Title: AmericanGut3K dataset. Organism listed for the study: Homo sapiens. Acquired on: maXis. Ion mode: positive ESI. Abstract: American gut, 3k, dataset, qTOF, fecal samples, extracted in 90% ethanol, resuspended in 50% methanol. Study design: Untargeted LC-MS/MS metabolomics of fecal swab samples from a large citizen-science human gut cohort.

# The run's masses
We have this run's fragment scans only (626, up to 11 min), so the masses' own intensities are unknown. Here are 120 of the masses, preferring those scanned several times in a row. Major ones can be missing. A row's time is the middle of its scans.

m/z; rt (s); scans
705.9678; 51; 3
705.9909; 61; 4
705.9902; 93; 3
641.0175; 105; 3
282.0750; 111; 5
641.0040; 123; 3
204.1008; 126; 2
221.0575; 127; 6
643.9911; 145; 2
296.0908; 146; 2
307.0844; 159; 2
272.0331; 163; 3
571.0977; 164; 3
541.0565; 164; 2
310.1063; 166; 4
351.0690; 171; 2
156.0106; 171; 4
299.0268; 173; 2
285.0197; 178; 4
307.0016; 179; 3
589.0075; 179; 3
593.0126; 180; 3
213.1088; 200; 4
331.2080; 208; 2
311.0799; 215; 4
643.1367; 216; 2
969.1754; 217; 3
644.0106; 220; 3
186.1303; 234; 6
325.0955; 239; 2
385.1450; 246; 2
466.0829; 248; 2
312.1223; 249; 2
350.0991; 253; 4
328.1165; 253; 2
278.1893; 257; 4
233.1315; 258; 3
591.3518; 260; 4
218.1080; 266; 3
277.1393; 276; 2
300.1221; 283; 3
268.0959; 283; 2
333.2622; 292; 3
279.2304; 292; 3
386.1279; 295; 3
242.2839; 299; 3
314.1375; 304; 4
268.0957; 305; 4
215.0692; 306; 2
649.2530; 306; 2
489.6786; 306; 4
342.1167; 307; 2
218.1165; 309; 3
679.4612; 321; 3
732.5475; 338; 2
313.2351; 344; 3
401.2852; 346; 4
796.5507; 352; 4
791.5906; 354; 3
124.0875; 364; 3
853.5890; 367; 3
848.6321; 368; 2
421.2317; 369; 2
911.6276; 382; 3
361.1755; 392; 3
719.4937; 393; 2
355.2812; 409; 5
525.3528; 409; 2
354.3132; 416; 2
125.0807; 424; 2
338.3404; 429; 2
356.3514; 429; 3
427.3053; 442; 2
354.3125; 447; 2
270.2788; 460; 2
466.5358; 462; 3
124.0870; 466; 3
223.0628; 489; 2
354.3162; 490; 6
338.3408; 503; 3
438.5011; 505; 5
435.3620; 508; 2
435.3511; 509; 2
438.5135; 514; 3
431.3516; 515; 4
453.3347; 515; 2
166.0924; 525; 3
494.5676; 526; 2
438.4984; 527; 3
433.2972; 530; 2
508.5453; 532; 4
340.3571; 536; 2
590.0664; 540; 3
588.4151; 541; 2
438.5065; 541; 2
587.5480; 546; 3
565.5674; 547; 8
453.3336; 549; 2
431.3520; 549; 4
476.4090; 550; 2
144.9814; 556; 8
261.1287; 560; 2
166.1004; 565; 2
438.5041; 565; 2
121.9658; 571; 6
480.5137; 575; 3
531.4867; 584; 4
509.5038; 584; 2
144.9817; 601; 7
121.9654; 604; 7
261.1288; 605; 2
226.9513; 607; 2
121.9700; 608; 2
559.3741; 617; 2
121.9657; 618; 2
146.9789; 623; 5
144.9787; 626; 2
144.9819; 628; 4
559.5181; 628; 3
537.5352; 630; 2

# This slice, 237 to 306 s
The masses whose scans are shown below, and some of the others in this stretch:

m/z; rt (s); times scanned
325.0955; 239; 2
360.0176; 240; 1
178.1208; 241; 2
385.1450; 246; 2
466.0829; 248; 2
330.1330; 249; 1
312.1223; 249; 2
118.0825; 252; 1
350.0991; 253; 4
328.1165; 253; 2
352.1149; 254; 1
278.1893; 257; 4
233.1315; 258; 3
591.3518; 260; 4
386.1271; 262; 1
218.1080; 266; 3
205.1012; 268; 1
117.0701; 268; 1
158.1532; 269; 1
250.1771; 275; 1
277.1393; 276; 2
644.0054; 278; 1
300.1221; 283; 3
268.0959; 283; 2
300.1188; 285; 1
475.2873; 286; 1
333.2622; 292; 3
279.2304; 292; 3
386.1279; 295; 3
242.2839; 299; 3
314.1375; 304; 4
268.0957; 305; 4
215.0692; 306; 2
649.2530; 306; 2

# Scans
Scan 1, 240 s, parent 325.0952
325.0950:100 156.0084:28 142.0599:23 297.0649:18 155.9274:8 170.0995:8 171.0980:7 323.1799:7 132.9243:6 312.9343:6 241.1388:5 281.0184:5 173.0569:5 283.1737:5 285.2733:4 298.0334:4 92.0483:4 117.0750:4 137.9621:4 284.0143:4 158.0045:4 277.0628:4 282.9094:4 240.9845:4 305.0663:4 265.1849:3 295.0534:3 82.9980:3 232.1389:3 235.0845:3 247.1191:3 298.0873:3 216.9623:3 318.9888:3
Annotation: Best ion formula, uncertain: C13H17N4O4S+.

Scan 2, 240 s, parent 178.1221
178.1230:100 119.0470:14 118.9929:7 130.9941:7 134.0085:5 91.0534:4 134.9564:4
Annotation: Best ion formula, uncertain: C11H16NO+.

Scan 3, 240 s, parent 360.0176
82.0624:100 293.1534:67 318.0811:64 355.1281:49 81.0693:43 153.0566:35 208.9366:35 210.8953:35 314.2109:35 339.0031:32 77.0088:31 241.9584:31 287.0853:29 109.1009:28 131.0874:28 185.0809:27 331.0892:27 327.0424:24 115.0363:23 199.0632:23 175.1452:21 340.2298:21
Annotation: By mass alone: 109.1009 C8H13+, 81.0693 C6H9+. No confident formula. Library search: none.

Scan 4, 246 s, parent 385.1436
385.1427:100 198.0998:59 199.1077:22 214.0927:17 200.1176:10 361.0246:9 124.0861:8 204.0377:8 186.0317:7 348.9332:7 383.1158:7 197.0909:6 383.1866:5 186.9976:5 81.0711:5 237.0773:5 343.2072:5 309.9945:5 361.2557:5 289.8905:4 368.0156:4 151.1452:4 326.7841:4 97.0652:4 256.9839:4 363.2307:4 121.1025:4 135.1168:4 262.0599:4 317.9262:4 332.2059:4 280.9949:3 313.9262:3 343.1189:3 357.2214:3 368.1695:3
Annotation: Best ion formula, uncertain: C18H21N6O2S+. A better scan would help confirm this.

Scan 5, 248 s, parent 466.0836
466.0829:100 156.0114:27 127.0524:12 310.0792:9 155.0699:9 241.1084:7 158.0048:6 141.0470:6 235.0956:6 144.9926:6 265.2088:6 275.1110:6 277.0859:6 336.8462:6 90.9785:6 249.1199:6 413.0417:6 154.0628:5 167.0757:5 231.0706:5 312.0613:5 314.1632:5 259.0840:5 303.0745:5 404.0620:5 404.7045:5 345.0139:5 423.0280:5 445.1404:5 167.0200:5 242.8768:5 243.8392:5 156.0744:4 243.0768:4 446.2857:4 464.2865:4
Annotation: Best ion formula, uncertain: C18H20N5O6S2+. A better scan would help confirm this. (p = 0.63).
Fragment ions: 141.0470 C6H9N2S+ | 154.0628 C8H10O3+• | 155.0699 C8H11O3+ | 156.0114 C6H6NO2S+ | 167.0757 C9H13NS+• | 235.0956 C13H15O4+ | 241.1084 C13H13N4O+ | 259.0840 C9H15N4O3S+ | 404.0620 C17H16N4O4S2+• | 423.0280 C15H13N5O6S2+• | 466.0829 C18H20N5O6S2+ (precursor)
Candidates for C18H19N5O6S2 [M+H]+, with the chance of each: COc1cc(NS(=O)(=O)c2ccc(NS(=O)(=O)c3ccc(N)cc3)cc2)nc(OC)n1 (12%) | COc1ncnc(NS(=O)(=O)c2ccc(NS(=O)(=O)c3ccc(N)cc3)cc2)c1OC (12%) | other (76%)

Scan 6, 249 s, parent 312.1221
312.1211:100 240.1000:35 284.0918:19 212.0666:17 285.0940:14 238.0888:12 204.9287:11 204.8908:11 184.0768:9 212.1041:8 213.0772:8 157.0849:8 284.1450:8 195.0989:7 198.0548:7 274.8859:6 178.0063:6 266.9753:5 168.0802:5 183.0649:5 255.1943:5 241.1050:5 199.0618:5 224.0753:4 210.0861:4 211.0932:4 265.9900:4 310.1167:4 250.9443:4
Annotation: Best ion formula, uncertain: C18H18NO4+. A better scan would help confirm this.

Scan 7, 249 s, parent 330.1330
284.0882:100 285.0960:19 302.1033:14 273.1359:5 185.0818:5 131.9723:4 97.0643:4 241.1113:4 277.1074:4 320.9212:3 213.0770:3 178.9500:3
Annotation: Best ion formula, uncertain: C18H20NO5+. A better scan would help confirm this. Much of the strong signal is not assigned to this ion.

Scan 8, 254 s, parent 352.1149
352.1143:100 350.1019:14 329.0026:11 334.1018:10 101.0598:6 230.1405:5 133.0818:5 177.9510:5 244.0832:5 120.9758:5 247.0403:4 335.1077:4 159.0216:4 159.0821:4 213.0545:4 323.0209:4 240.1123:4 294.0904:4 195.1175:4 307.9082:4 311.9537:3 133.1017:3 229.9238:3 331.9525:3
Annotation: The ion is C18H19NNaO5+. Another ion of the same compound would help confirm this.

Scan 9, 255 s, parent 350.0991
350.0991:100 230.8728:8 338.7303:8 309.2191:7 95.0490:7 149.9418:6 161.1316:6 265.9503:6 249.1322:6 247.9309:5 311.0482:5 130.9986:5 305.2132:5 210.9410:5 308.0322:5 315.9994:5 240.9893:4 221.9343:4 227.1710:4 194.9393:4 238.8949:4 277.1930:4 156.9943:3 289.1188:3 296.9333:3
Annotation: Best ion formula, uncertain: C18H17NNaO5+. A better scan would help confirm this.

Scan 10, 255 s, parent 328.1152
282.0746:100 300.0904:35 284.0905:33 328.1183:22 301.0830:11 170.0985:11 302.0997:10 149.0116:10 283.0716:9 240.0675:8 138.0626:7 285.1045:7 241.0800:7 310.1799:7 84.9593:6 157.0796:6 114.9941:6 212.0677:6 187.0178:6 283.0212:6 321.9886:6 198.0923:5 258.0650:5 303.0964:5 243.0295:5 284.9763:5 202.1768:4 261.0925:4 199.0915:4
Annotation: Best ion formula, uncertain: C16H19NNaO5+. (p = 0.57).
Fragment ions: 212.0677 C11H11NNaO2+ | 282.0746 C14H13NNaO4+ (C2H6O lost) | 302.0997 C14H17NNaO5+ (C2H2 lost) | 328.1183 C16H19NNaO5+ (precursor)

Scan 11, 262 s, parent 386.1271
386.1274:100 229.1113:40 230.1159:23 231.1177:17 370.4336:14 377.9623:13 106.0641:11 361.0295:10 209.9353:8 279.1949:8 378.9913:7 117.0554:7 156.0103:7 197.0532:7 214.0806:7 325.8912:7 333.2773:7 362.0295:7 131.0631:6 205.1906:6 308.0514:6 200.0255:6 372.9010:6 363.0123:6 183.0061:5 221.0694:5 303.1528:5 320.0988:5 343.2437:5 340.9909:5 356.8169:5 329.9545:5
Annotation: Best ion formula, uncertain: C18H20N5O3S+. A better scan would help confirm this.

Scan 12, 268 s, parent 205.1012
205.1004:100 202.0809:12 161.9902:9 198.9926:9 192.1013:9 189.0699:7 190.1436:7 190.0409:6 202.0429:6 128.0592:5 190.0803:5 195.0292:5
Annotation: Best ion formula, uncertain: C16H13+. A better scan would help confirm this.

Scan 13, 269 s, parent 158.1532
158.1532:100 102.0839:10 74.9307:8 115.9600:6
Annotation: Best ion formula, uncertain: C9H20NO+. A better scan would help confirm this.

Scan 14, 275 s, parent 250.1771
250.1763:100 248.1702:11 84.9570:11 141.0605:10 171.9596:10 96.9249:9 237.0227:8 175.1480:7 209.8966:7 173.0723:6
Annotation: The ion is C13H25NNaO2+. Another ion of the same compound would help confirm this.

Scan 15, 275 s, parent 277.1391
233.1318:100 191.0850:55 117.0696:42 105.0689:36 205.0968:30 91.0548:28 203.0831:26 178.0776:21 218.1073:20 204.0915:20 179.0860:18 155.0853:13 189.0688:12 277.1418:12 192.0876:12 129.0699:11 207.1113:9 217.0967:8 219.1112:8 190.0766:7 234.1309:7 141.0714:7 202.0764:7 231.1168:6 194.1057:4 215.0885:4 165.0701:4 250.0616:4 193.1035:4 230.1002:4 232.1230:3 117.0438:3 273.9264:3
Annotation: By mass alone: 105.0689 C8H9+, 91.0548 C7H7+. Commonly read as 91.0548 (benzyl or tropylium), though other structures fit. No confident formula. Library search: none.

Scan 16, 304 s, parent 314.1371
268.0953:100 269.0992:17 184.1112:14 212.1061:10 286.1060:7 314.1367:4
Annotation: [M+H]+ of C18H19NO4, probably Coumarin 314, CCOC(=O)c1cc2cc3c4c(c2oc1=O)CCCN4CCC3. (p = 0.89). Class: Coumarins and derivatives.
Fragment ions: 184.1112 C13H14N+ | 212.1061 C14H14NO+ | 268.0953 C16H14NO3+ (C2H6O lost) | 286.1060 C16H16NO4+ (C2H4 lost) | 314.1367 C18H20NO4+ (precursor)
Candidates for C18H19NO4 [M+H]+, with the chance of each: Coumarin 314, CCOC(=O)c1cc2cc3c4c(c2oc1=O)CCCN4CCC3 (89%) | other (11%)

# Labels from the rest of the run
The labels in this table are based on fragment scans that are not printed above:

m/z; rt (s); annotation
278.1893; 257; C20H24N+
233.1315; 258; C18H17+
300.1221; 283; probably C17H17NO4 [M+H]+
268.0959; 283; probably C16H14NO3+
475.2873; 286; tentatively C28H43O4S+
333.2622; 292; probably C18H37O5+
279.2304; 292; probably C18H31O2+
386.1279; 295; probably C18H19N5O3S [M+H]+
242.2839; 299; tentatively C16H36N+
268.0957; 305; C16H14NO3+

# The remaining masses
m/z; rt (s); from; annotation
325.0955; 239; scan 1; tentatively C13H17N4O4S+
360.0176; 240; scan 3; unknown
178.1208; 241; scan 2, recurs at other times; tentatively C11H16NO+ (perhaps background, or a peak's tail)
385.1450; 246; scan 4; tentatively C18H21N6O2S+
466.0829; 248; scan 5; tentatively C18H20N5O6S2+
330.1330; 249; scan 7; tentatively C18H20NO5+ (the spectrum may be mixed)
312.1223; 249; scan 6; tentatively C18H18NO4+
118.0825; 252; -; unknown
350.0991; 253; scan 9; tentatively C18H17NNaO5+
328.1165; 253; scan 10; tentatively C16H19NNaO5+
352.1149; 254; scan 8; probably C18H19NNaO5+
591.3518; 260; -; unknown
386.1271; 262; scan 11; tentatively C18H20N5O3S+
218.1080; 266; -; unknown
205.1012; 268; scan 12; tentatively C16H13+
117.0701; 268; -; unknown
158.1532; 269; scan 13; tentatively C9H20NO+
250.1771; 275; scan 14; probably C13H25NNaO2+
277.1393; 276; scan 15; unknown
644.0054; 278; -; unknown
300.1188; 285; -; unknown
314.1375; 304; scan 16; likely Coumarin 314, C18H19NO4 [M+H]+, usually a lab contaminant
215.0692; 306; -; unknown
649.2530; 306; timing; probably [2M+Na]+ of the molecule that gives 314.1375 (likely Coumarin 314), usually a lab contaminant

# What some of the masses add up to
- At 304 s, 2 masses probably come from one molecule, likely Coumarin 314 (C18H19NO4), usually a lab contaminant: 314.1375 [M+H]+ and 649.2530 [2M+Na]+.